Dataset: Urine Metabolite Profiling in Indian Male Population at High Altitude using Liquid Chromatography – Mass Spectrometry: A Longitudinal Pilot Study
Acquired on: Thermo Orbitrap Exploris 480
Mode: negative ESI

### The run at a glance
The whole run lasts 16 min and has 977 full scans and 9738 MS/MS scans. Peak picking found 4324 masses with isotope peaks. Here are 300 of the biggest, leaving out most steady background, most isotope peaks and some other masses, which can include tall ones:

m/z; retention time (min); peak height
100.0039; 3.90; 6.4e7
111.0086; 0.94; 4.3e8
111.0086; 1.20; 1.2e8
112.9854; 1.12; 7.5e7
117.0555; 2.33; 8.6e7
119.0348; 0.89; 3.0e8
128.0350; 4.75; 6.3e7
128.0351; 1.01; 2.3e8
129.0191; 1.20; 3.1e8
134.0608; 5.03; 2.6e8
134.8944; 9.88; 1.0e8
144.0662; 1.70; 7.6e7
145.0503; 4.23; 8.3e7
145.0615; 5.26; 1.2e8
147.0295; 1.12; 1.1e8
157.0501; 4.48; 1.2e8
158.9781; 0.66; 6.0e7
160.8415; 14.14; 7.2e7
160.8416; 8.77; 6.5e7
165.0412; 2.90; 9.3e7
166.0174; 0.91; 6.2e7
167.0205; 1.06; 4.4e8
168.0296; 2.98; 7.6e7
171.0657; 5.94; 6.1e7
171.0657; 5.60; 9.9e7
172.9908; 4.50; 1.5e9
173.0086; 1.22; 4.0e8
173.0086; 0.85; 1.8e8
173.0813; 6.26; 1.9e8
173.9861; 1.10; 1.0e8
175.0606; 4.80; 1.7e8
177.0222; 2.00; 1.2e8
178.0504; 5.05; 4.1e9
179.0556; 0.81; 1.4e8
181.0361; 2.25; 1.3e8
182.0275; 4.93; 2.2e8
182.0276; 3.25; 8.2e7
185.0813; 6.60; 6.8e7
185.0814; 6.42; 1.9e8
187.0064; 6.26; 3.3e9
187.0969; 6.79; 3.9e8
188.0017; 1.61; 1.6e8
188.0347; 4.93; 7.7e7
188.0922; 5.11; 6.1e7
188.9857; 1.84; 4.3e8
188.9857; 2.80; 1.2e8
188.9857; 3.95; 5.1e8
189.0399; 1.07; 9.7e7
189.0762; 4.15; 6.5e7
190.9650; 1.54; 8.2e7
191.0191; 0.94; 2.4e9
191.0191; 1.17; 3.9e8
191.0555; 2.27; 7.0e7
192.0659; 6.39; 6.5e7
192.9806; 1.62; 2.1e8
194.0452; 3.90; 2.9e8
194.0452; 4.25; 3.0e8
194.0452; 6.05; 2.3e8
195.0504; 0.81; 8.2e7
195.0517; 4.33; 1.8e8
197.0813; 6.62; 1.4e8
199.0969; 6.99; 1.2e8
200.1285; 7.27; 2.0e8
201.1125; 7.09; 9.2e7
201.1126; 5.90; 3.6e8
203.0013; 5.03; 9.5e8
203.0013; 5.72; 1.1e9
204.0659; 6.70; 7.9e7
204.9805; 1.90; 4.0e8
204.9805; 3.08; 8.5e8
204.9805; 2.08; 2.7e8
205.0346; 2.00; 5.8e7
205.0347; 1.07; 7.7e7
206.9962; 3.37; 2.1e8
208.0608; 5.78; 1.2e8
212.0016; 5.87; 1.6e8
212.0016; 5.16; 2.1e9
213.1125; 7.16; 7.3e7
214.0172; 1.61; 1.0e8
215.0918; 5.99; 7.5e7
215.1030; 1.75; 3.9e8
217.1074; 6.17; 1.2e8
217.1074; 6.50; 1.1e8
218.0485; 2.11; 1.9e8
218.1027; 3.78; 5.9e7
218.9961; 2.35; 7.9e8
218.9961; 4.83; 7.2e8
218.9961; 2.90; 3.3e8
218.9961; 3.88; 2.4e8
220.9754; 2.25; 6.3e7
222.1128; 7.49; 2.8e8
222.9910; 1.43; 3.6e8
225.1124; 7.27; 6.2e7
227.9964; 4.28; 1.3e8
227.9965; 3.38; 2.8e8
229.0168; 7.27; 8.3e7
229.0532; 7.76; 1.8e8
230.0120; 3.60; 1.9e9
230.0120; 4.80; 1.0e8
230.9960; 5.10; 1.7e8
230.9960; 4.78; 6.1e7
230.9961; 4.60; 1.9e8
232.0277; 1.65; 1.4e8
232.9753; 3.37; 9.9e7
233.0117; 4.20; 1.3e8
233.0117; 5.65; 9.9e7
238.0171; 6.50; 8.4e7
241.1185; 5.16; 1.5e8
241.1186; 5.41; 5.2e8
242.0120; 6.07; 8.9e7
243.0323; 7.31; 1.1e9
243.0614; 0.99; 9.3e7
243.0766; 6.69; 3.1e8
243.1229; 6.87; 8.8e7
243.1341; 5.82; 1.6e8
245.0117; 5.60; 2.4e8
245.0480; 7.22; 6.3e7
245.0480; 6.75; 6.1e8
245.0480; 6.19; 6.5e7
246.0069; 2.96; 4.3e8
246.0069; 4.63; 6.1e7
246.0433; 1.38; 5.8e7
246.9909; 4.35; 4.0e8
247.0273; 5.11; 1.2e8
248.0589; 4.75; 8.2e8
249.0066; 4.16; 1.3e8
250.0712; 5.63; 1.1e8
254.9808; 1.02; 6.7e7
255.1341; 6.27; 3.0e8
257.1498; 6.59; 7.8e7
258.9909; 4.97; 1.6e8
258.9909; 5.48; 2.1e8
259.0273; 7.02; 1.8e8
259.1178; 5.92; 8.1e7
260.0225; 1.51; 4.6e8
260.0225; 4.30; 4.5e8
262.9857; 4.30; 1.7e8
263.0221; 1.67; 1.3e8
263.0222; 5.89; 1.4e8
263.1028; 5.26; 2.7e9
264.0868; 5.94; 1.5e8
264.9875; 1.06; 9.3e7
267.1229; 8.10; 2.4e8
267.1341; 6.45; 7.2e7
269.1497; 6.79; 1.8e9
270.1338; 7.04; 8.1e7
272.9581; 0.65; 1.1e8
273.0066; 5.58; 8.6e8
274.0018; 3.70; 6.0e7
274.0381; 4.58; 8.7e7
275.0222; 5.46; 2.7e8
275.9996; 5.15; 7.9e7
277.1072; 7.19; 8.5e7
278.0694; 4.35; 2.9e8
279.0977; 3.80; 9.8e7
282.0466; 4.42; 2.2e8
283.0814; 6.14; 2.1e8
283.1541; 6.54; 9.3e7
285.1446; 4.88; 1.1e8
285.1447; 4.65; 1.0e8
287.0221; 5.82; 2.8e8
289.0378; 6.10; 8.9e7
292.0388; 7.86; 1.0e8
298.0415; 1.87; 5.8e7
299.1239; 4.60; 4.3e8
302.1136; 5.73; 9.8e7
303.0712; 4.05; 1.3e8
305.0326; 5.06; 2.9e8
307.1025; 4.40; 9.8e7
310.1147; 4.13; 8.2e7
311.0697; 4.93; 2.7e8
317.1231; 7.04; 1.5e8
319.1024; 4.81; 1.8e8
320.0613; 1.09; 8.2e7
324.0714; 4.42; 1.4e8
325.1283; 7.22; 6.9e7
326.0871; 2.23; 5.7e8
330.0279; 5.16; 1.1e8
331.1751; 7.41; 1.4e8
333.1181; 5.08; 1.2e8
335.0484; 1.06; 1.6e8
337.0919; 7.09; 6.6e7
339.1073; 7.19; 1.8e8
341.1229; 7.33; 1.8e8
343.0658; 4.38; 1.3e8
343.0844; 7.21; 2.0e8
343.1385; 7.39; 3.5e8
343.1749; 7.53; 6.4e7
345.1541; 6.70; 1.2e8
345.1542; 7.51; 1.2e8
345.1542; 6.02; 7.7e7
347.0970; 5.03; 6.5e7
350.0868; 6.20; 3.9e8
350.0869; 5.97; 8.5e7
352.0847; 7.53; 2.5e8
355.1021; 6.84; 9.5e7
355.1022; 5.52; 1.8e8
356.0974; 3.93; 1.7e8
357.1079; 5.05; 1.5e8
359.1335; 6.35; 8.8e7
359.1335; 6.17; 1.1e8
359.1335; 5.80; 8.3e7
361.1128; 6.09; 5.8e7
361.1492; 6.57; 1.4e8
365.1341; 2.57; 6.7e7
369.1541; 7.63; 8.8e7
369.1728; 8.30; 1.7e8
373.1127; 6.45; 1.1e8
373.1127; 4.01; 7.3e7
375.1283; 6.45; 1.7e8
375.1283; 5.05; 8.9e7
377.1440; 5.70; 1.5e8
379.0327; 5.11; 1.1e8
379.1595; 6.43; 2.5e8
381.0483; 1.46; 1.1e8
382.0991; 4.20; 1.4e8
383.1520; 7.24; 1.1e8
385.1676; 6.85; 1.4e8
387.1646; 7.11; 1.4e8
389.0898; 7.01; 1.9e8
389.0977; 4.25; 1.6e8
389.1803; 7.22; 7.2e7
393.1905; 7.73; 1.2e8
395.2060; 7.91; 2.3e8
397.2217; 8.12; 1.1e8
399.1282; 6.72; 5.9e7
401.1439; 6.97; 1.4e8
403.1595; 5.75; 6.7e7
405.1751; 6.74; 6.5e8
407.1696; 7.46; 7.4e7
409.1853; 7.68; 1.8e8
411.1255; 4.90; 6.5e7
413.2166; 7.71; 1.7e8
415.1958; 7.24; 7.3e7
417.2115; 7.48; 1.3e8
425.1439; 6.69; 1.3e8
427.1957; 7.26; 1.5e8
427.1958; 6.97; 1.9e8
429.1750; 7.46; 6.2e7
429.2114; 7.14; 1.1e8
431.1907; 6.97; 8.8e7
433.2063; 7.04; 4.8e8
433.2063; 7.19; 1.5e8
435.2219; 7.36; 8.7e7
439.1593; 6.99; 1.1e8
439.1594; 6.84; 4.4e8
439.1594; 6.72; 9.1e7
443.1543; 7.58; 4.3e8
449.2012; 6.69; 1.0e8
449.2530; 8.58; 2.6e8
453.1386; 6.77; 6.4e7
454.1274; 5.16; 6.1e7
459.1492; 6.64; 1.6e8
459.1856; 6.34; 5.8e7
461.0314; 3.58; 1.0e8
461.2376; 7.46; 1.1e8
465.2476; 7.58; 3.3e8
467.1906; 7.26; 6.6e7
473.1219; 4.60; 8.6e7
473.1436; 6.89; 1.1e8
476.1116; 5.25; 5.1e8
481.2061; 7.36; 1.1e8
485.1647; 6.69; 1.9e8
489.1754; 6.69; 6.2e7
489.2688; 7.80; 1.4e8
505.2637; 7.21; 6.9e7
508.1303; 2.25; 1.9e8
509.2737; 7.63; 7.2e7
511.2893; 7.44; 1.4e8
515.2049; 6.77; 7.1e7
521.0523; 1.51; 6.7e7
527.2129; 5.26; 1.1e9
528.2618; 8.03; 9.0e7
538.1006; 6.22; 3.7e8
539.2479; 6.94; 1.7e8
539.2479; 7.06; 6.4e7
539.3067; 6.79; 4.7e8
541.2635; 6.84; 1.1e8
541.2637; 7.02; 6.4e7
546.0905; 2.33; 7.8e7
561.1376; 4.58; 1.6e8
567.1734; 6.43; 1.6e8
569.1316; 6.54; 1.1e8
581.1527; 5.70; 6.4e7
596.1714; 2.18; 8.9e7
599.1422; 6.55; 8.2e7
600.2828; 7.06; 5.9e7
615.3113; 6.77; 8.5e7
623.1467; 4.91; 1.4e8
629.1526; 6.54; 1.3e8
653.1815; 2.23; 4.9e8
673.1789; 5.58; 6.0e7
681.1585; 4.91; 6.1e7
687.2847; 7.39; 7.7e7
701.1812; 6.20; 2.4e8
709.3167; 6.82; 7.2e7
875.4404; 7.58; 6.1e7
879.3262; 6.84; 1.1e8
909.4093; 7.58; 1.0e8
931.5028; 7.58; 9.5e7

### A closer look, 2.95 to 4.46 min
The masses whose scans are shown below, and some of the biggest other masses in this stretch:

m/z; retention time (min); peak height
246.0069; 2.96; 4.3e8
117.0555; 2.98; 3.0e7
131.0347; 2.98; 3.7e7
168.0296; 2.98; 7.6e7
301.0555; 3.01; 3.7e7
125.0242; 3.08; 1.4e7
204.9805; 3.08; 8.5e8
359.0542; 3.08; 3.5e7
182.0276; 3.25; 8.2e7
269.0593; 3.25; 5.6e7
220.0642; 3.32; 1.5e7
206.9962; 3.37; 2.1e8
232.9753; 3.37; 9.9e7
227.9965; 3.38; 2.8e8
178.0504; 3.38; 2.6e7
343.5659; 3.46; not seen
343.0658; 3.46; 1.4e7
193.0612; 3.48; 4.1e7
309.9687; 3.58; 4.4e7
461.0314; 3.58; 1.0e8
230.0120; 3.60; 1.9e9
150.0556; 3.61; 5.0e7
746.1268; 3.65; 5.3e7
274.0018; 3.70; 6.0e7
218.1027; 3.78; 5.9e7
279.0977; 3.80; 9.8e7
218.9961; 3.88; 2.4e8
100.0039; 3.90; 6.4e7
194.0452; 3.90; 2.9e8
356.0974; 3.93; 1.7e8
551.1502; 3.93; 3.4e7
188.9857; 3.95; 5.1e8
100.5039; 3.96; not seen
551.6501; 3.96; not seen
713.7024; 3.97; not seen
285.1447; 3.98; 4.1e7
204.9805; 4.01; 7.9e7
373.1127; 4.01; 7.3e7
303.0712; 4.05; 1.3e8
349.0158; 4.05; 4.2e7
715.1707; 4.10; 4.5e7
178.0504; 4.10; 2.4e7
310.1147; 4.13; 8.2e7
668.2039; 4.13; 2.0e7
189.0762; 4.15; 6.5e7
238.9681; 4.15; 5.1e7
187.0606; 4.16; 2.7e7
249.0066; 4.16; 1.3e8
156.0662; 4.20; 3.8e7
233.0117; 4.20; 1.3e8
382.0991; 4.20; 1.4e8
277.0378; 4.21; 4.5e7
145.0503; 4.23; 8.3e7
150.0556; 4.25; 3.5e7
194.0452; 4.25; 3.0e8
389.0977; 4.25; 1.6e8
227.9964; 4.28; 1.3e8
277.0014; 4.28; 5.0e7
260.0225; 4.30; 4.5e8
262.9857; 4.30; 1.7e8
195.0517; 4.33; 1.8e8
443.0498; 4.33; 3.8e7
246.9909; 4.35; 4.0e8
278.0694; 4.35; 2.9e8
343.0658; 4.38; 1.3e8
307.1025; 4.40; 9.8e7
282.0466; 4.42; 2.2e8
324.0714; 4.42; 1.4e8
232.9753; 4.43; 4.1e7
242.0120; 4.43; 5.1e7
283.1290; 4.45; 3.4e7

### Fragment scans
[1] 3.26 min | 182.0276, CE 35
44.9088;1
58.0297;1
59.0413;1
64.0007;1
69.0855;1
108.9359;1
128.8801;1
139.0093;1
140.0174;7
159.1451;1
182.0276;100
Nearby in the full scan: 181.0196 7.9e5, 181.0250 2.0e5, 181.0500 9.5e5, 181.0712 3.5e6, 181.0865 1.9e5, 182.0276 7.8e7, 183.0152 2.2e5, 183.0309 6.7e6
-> Ion C8H8NO2S-, likely [M-H]- of C8H9NO2S; structure open. A better scan would help confirm this. Confidence 0.79.
Peak assignments: 182.0276 C8H8NO2S- precursor; 140.0174 C6H6NOS- (C2H2O lost); 139.0093 C6H5NOS-•; 58.0297 C2H4NO-

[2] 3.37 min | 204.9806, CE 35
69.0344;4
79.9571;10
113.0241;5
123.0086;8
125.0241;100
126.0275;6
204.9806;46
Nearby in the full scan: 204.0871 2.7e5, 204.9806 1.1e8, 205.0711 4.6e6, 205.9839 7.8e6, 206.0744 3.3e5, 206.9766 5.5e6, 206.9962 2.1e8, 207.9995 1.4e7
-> Ion C6H5O6S-, likely [M-H]- of C6H6O6S; structure open. Confidence 1.00. Class: Organic sulfuric acids and derivatives.
Peak assignments: 204.9806 C6H5O6S- precursor; 125.0241 C6H5O3- (SO3 lost); 113.0241 C5H5O3- (CO3S lost); 69.0344 C4H5O-
Candidates for C6H6O6S [M-H]-, with the chance of each: Pyrogallol-2-O-sulfate, O=S(=O)(O)Oc1c(O)cccc1O: 6%; 4-hydroxycatechol sulfate, O=S(=O)(O)Oc1cc(O)ccc1O: 6%; Pyrogallol-1-O-sulphate, O=S(=O)(O)Oc1cccc(O)c1O: 4%; (3,4-dihydroxyphenyl) hydrogen sulfate, O=S(=O)(O)Oc1ccc(O)c(O)c1 (in silico): 4%; other: 80%

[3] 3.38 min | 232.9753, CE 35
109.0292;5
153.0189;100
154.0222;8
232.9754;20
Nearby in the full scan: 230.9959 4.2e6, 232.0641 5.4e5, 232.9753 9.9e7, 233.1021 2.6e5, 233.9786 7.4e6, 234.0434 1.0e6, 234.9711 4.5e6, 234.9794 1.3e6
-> Ion C7H5O7S-, likely [M-H]- of C7H6O7S; structure open. Confidence 0.99. Class: Organic sulfuric acids and derivatives.
Peak assignments: 232.9754 C7H5O7S- precursor; 153.0189 C7H5O4- (SO3 lost); 109.0292 C6H5O2-
Candidates for C7H6O7S [M-H]-, with the chance of each: 3,5-Dihydroxybenzoic acid sulfate, O=C(O)c1cc(O)cc(OS(=O)(=O)O)c1: 37%; 4-Hydroxy-3-(sulfooxy)benzoic acid, O=C(O)c1ccc(O)c(OS(=O)(=O)O)c1: 5%; O=C(O)c1ccc(OS(=O)(=O)O)c(O)c1: 4%; other: 54%

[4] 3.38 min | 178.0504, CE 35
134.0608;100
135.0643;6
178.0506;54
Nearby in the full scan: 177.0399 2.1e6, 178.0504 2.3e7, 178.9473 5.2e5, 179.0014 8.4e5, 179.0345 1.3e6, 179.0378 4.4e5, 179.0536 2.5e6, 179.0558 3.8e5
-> Ion formula C9H8NO3-; adduct and structure open. Confidence 1.00.
Peak assignments: 178.0506 C9H8NO3- precursor; 134.0608 C8H8NO- (CO2 lost)

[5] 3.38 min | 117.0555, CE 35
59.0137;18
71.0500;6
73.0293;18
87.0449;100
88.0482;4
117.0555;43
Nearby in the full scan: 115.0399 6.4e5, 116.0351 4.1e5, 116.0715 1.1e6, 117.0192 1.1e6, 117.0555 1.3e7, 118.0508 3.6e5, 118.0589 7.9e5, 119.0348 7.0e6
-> Ion formula C5H9O3-; adduct and structure open. Confidence 1.00.
Peak assignments: 117.0555 C5H9O3- precursor; 87.0449 C4H7O2- (CH2O lost); 73.0293 C3H5O2- (C2H4O lost); 71.0500 C4H7O- (CH2O2 lost); 59.0137 C2H3O2- (C3H6O lost)

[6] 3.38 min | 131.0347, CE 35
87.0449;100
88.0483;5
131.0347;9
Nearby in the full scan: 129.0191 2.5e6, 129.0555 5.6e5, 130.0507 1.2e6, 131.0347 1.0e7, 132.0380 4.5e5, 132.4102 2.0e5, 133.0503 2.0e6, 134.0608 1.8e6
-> Ion C5H7O4-, likely [M-H]- of C5H8O4; structure open. Confidence 0.95.
Peak assignments: 131.0347 C5H7O4- precursor; 87.0449 C4H7O2- (CO2 lost)
Candidates for C5H8O4 [M-H]-, with the chance of each: Glutaric acid, O=C(O)CCCC(=O)O: 8%; 4-hydroxy-3-oxopentanoic acid, CC(O)C(=O)CC(=O)O (in silico): 6%; 2-hydroxy-2-methyl-3-oxobutanoic acid, CC(=O)C(C)(O)C(=O)O: 6%; other: 80%

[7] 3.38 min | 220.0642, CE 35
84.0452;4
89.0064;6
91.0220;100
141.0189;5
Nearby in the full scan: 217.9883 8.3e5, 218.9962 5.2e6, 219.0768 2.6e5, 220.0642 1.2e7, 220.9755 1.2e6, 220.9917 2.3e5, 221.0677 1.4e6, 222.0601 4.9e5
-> Ion C8H14NO4S-, likely [M-H]- of C8H15NO4S; structure open. Confidence 1.00.
Peak assignments: 141.0189 C6H5O4-; 91.0220 C3H7OS-; 89.0064 C3H5OS-; 84.0452 C4H6NO-
Candidates for C8H15NO4S [M-H]-, with the chance of each: N-Acetyl-S- (3-hydroxypropyl)-cysteine, CC(=O)NC(CSCCCO)C(=O)O: 45%; N-Acetyl-S-(2-hydroxypropyl)-cysteine, CC(=O)NC(CSCC(C)O)C(=O)O: 19%; other: 36%

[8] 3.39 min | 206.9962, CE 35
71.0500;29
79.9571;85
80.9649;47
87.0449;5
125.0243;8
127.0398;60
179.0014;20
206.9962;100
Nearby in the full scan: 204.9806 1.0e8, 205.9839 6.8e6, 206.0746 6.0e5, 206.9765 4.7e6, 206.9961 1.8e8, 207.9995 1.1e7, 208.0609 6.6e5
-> Ion C6H7O6S-, likely [M-H]- of C6H8O6S; structure open. Confidence 0.99.
Peak assignments: 206.9962 C6H7O6S- precursor; 179.0014 C5H7O5S- (CO lost); 127.0398 C6H7O3- (SO3 lost); 125.0243 C6H5O3- (H2O3S lost); 87.0449 C4H7O2-; 80.9649 HO3S-; 71.0500 C4H7O-
Candidates for C6H8O6S [M-H]-, with the chance of each: furaneol sulfate, CC1=C(OS(=O)(=O)O)C(=O)C(C)O1: 34%; 4.5-Dimethyl-3-hydroxy-2,5-dihydrofuran-2-one sulfate, CC1=C(OS(=O)(=O)O)C(=O)OC1C: 5%; other: 61%

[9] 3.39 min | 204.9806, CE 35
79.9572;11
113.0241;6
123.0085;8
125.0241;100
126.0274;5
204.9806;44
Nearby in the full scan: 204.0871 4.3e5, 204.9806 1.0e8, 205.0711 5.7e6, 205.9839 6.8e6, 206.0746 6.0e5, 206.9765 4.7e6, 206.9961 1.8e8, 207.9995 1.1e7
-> Ion C6H5O6S-, likely [M-H]- of C6H6O6S; structure open. Confidence 1.00.
Peak assignments: 204.9806 C6H5O6S- precursor; 125.0241 C6H5O3- (SO3 lost); 113.0241 C5H5O3- (CO3S lost)
Candidates for C6H6O6S [M-H]-, with the chance of each: Pyrogallol-2-O-sulfate, O=S(=O)(O)Oc1c(O)cccc1O: 6%; 4-hydroxycatechol sulfate, O=S(=O)(O)Oc1cc(O)ccc1O: 6%; Pyrogallol-1-O-sulphate, O=S(=O)(O)Oc1cccc(O)c1O: 4%; (3,4-dihydroxyphenyl) hydrogen sulfate, O=S(=O)(O)Oc1ccc(O)c(O)c1 (in silico): 4%; other: 80%

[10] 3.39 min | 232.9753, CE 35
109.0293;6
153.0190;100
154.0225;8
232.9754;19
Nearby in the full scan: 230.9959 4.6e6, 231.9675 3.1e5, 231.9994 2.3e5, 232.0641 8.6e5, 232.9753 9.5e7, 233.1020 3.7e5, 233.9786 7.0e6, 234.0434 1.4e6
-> Ion C7H5O7S-, likely [M-H]- of C7H6O7S; structure open. Confidence 0.99. Class: Organic sulfuric acids and derivatives.
Peak assignments: 232.9754 C7H5O7S- precursor; 153.0190 C7H5O4- (SO3 lost); 109.0293 C6H5O2-
Candidates for C7H6O7S [M-H]-, with the chance of each: 3,5-Dihydroxybenzoic acid sulfate, O=C(O)c1cc(O)cc(OS(=O)(=O)O)c1: 37%; 4-Hydroxy-3-(sulfooxy)benzoic acid, O=C(O)c1ccc(O)c(OS(=O)(=O)O)c1: 5%; O=C(O)c1ccc(OS(=O)(=O)O)c(O)c1: 4%; other: 54%

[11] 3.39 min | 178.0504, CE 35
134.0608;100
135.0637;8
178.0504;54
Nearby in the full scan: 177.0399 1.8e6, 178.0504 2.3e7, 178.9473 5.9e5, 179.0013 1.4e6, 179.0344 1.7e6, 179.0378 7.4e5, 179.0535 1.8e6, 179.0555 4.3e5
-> Ion formula C9H8NO3-; adduct and structure open. Confidence 1.00.
Peak assignments: 178.0504 C9H8NO3- precursor; 134.0608 C8H8NO- (CO2 lost)

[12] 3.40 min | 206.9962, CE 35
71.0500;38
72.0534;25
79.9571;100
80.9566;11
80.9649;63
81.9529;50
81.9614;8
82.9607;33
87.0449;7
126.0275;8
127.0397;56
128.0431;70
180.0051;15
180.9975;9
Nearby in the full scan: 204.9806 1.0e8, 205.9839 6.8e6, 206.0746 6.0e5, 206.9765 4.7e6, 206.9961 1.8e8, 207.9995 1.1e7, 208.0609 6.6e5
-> Ion C6H7O6S-, likely [M-H]- of C6H8O6S; structure open. Confidence 0.93.
Peak assignments: 127.0397 C6H7O3- (SO3 lost); 87.0449 C4H7O2-; 80.9649 HO3S-; 71.0500 C4H7O-
Candidates for C6H8O6S [M-H]-, with the chance of each: furaneol sulfate, CC1=C(OS(=O)(=O)O)C(=O)C(C)O1: 18%; 4.5-Dimethyl-3-hydroxy-2,5-dihydrofuran-2-one sulfate, CC1=C(OS(=O)(=O)O)C(=O)OC1C: 4%; other: 78%

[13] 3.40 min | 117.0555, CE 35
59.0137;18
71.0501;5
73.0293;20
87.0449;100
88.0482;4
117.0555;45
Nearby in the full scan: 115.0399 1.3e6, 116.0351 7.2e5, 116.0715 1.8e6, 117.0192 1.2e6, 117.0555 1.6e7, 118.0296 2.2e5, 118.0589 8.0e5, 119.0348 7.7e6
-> Ion formula C5H9O3-; adduct and structure open. Confidence 1.00.
Peak assignments: 117.0555 C5H9O3- precursor; 87.0449 C4H7O2- (CH2O lost); 73.0293 C3H5O2- (C2H4O lost); 71.0501 C4H7O- (CH2O2 lost); 59.0137 C2H3O2- (C3H6O lost)

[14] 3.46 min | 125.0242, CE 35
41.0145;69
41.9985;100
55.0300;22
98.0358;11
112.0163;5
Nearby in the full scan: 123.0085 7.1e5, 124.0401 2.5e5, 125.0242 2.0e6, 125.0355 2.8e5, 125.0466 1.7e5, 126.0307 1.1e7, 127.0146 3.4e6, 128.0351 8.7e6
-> Elutes with scan 2, which has this ion among its fragments, so it may be a piece formed before the scan. Going by this scan only: Ion formula C6H5O3-; adduct and structure open. May be an in-source fragment. Much of the strong signal is not assigned to this ion.

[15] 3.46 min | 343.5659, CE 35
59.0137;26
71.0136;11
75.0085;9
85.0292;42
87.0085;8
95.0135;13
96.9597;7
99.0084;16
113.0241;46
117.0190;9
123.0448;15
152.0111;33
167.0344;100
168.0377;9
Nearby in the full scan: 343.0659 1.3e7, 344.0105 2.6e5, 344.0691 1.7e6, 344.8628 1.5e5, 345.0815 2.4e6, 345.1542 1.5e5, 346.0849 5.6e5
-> Low-mass fragments fit 123.0448 C7H7O2-, 117.0190 C4H5O4-, 113.0241 C5H5O3-, 99.0084 C4H3O3-, 95.0135 C5H3O2-, 87.0085 C3H3O3-, 85.0292 C4H5O2-, 75.0085 C2H3O3-, 71.0136 C3H3O2-, 59.0137 C2H3O2-.

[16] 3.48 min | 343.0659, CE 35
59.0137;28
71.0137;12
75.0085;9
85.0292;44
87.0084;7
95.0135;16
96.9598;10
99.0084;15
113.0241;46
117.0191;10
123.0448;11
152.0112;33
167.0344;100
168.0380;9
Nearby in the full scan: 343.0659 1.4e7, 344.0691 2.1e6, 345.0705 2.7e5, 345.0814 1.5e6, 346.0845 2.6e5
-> [M-H]- of C14H16O10; a weak lead is Vanillic acid glucuronide, COc1cc(C(=O)OC2OC(C(=O)O)C(O)C(O)C2O)ccc1O or something close to it. Confidence 0.52.
Peak assignments: 167.0344 C8H7O4-; 152.0112 C7H4O4-•; 123.0448 C7H7O2-; 117.0191 C4H5O4-; 113.0241 C5H5O3-; 99.0084 C4H3O3-; 95.0135 C5H3O2-; 87.0084 C3H3O3-; 85.0292 C4H5O2-; 75.0085 C2H3O3-; 71.0137 C3H3O2-; 59.0137 C2H3O2-

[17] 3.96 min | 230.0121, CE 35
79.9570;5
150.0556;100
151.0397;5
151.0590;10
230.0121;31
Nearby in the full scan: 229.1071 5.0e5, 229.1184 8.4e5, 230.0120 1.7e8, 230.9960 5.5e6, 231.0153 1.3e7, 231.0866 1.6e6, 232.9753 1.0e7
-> [M-H]- of C8H9NO5S, probably Paracetamol sulfate, CC(=O)Nc1ccc(OS(=O)(=O)O)cc1. Confidence 0.86.
Peak assignments: 230.0121 C8H8NO5S- precursor; 151.0397 C8H7O3- (HNO2S lost); 150.0556 C8H8NO2- (SO3 lost)
Candidates for C8H9NO5S [M-H]-, with the chance of each: Paracetamol sulfate, CC(=O)Nc1ccc(OS(=O)(=O)O)cc1: 86%; other: 14%

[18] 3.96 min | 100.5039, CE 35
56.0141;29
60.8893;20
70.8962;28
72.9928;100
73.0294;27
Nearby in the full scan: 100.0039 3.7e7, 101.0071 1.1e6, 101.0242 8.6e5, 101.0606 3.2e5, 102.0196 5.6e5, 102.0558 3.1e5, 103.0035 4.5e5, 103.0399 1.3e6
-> Not annotated.

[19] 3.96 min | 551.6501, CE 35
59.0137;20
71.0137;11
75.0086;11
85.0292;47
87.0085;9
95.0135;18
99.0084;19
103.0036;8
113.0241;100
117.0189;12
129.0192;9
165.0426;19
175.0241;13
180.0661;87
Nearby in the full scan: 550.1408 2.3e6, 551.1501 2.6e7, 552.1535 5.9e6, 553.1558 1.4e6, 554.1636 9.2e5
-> Low-mass fragments fit 129.0192 C5H5O4-, 117.0189 C4H5O4-, 113.0241 C5H5O3-, 103.0036 C3H3O4-, 99.0084 C4H3O3-, 95.0135 C5H3O2-, 87.0085 C3H3O3-, 85.0292 C4H5O2-, 75.0086 C2H3O3-, 71.0137 C3H3O2-, 59.0137 C2H3O2-.

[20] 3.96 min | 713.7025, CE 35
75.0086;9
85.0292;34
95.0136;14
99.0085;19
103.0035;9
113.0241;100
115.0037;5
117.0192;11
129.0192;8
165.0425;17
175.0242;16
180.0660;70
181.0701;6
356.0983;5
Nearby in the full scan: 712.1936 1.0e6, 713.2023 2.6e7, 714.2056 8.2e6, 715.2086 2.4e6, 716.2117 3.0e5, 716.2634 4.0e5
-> Low-mass fragments fit 129.0192 C5H5O4-, 117.0192 C4H5O4-, 115.0037 C4H3O4-, 113.0241 C5H5O3-, 103.0035 C3H3O4-, 99.0085 C4H3O3-, 95.0136 C5H3O2-, 85.0292 C4H5O2-, 75.0086 C2H3O3-.

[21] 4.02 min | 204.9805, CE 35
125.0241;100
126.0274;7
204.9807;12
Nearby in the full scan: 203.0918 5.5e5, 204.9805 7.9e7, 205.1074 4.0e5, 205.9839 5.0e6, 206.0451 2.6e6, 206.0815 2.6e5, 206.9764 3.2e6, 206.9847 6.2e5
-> Ion C6H5O6S-, likely [M-H]- of C6H6O6S; structure open. Confidence 0.85.
Peak assignments: 204.9807 C6H5O6S- precursor; 125.0241 C6H5O3- (SO3 lost)

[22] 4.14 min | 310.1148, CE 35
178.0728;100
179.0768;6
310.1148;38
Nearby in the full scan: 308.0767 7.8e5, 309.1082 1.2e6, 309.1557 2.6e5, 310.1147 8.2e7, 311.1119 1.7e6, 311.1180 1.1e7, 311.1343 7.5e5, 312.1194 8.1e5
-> [M-H]- of C12H17N5O5; a weak lead is N2,N2-Dimethylguanosine, CN(C)c1nc2c(ncn2C2OC(CO)C(O)C2O)c(=O)[nH]1 or something close to it. Confidence 0.60.
Peak assignments: 310.1148 C12H16N5O5- precursor; 178.0728 C7H8N5O-
Candidates for C12H17N5O5 [M-H]-, with the chance of each: N2,N2-Dimethylguanosine, CN(C)c1nc2c(ncn2C2OC(CO)C(O)C2O)c(=O)[nH]1: 29%; other: 71%

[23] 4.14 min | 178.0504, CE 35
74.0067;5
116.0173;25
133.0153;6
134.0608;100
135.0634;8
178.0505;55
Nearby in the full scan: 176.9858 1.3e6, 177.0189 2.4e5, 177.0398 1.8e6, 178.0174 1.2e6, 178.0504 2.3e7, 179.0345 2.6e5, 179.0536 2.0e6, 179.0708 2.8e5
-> Tentative composition C9H8NO3-. The call may need more than this one scan. Confidence 0.84.
Peak assignments: 178.0505 C9H8NO3- precursor; 134.0608 C8H8NO- (CO2 lost)

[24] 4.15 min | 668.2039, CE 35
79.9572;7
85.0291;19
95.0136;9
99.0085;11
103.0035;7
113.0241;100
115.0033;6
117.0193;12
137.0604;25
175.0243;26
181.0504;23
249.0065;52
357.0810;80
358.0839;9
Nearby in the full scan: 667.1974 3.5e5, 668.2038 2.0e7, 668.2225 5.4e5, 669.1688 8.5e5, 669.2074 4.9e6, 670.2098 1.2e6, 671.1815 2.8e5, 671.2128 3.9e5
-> Low-mass fragments fit 137.0604 C8H9O2-, 117.0193 C4H5O4-, 115.0033 C4H3O4-, 113.0241 C5H5O3-, 103.0035 C3H3O4-, 99.0085 C4H3O3-, 95.0136 C5H3O2-, 85.0291 C4H5O2-. Formula candidates: C23H42NO19S- 0.46.

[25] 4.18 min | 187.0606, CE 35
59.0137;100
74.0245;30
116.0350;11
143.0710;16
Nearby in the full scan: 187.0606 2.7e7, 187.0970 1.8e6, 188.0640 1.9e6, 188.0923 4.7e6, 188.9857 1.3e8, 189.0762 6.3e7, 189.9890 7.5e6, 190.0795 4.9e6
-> Ion C8H11O5-, likely [M-H]- of C8H12O5; structure open. Confidence 0.75.
Peak assignments: 143.0710 C7H11O3- (CO2 lost); 59.0137 C2H3O2-

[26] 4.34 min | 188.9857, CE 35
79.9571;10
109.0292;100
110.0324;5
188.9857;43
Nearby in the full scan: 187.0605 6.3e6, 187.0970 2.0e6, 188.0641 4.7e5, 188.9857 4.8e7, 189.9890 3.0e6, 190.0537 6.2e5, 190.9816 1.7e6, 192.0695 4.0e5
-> Ion C6H5O5S-, likely [M-H]- of C6H6O5S; structure open. Confidence 1.00.
Peak assignments: 188.9857 C6H5O5S- precursor; 109.0292 C6H5O2- (SO3 lost)
Candidates for C6H6O5S [M-H]-, with the chance of each: Pyrocatechol sulfate, O=S(=O)(O)Oc1ccccc1O: 27%; Quinol sulfate, O=S(=O)(O)Oc1ccc(O)cc1: 5%; other: 68%

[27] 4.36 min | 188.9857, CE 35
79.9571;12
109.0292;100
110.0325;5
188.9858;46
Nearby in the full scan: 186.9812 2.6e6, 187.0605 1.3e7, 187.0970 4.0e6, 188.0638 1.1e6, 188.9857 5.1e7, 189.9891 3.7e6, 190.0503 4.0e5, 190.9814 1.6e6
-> Ion C6H5O5S-, likely [M-H]- of C6H6O5S; structure open. Confidence 1.00.
Peak assignments: 188.9858 C6H5O5S- precursor; 109.0292 C6H5O2- (SO3 lost)
Candidates for C6H6O5S [M-H]-, with the chance of each: Pyrocatechol sulfate, O=S(=O)(O)Oc1ccccc1O: 27%; Quinol sulfate, O=S(=O)(O)Oc1ccc(O)cc1: 5%; other: 68%

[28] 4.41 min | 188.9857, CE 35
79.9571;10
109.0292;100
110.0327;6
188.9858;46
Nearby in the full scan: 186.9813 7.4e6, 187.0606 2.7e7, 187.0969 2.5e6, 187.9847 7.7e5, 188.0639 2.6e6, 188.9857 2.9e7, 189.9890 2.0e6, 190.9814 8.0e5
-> Ion C6H5O5S-, likely [M-H]- of C6H6O5S; structure open. Confidence 1.00.
Peak assignments: 188.9858 C6H5O5S- precursor; 109.0292 C6H5O2- (SO3 lost)
Candidates for C6H6O5S [M-H]-, with the chance of each: Pyrocatechol sulfate, O=S(=O)(O)Oc1ccccc1O: 7%; resorcinol sulfate, O=S(=O)(O)Oc1cccc(O)c1: 7%; Quinol sulfate, O=S(=O)(O)Oc1ccc(O)cc1: 4%; other: 82%

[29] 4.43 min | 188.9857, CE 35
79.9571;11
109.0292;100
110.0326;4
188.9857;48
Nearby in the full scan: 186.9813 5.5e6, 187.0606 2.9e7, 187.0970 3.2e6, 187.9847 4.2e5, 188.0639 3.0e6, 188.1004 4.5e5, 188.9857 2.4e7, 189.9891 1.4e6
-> Ion C6H5O5S-, likely [M-H]- of C6H6O5S; structure open. Confidence 1.00.
Peak assignments: 188.9857 C6H5O5S- precursor; 109.0292 C6H5O2- (SO3 lost)
Candidates for C6H6O5S [M-H]-, with the chance of each: Pyrocatechol sulfate, O=S(=O)(O)Oc1ccccc1O: 7%; resorcinol sulfate, O=S(=O)(O)Oc1cccc(O)c1: 7%; Quinol sulfate, O=S(=O)(O)Oc1ccc(O)cc1: 4%; other: 82%

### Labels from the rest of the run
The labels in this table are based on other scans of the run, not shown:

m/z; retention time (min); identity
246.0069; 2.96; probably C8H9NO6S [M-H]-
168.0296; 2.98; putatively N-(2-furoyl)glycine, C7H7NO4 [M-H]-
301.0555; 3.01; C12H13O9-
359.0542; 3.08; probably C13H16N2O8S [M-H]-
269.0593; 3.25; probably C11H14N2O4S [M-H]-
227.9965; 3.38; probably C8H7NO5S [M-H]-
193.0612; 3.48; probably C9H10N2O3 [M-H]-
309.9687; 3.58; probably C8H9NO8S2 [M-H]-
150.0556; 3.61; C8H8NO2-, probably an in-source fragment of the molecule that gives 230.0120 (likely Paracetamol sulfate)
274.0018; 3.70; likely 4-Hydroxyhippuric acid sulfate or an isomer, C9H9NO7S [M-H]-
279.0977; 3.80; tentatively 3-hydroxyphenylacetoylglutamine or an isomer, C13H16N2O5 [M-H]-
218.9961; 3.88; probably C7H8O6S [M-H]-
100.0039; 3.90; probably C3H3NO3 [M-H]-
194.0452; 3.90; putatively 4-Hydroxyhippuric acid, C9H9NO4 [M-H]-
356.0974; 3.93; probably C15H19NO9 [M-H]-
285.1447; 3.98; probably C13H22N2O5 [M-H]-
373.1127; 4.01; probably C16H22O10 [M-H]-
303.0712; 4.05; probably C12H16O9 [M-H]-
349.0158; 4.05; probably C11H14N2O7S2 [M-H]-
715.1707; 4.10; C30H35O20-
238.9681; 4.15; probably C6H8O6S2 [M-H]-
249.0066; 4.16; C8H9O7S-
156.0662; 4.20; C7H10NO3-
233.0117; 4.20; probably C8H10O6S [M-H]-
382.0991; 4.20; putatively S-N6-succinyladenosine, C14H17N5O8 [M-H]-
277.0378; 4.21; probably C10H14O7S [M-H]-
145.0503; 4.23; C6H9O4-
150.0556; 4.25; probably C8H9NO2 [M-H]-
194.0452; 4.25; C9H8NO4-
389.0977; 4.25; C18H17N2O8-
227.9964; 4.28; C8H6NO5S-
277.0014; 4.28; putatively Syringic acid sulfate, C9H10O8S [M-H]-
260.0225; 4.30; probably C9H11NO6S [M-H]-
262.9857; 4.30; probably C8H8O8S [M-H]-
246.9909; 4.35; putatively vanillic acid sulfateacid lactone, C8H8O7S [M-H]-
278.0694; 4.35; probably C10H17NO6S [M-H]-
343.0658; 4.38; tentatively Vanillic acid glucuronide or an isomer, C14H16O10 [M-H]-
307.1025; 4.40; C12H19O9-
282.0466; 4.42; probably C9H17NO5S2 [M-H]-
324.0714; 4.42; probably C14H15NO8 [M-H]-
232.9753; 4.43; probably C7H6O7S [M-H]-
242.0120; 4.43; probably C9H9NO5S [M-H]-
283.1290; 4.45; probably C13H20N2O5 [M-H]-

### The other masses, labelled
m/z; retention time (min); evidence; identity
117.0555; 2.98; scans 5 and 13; C5H9O3-
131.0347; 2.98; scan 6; probably C5H8O4 [M-H]-
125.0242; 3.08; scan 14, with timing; C6H5O3-, probably an in-source fragment of the molecule that gives 204.9805 (C6H6O6S)
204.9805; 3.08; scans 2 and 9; probably C6H6O6S [M-H]-
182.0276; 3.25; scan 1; probably C8H9NO2S [M-H]-
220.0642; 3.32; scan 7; probably C8H15NO4S [M-H]-
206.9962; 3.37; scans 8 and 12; probably C6H8O6S [M-H]-
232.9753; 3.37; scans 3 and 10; probably C7H6O7S [M-H]-
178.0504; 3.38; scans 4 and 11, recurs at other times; C9H8NO3- (perhaps background, or a peak's tail)
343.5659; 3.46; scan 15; unknown
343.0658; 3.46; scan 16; tentatively Vanillic acid glucuronide or an isomer, C14H16O10 [M-H]-
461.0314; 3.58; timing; probably [2M-H]- of the molecule that gives 230.0120 (likely Paracetamol sulfate)
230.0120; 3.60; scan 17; likely Paracetamol sulfate, C8H9NO5S [M-H]-
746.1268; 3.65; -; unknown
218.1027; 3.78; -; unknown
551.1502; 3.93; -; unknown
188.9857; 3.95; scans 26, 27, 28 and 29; probably C6H6O5S [M-H]-
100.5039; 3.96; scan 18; unknown
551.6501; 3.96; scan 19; unknown
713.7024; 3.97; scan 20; unknown
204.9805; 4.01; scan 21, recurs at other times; probably C6H6O6S [M-H]- (perhaps background, or a peak's tail)
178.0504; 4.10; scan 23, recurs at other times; tentatively C9H8NO3- (perhaps background, or a peak's tail)
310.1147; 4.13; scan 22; tentatively N2,N2-Dimethylguanosine or an isomer, C12H17N5O5 [M-H]-
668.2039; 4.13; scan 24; unknown
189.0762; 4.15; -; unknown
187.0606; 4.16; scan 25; probably C8H12O5 [M-H]-
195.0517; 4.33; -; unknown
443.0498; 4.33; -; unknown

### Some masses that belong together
- At 3.08 min, 2 masses probably come from one molecule, C6H6O6S: 204.9805 [M-H]- and 125.0242 fragment.
- At 3.60 min, 3 masses probably come from one molecule, likely Paracetamol sulfate (C8H9NO5S): 230.0120 [M-H]-, 461.0314 [2M-H]- and 150.0556 fragment.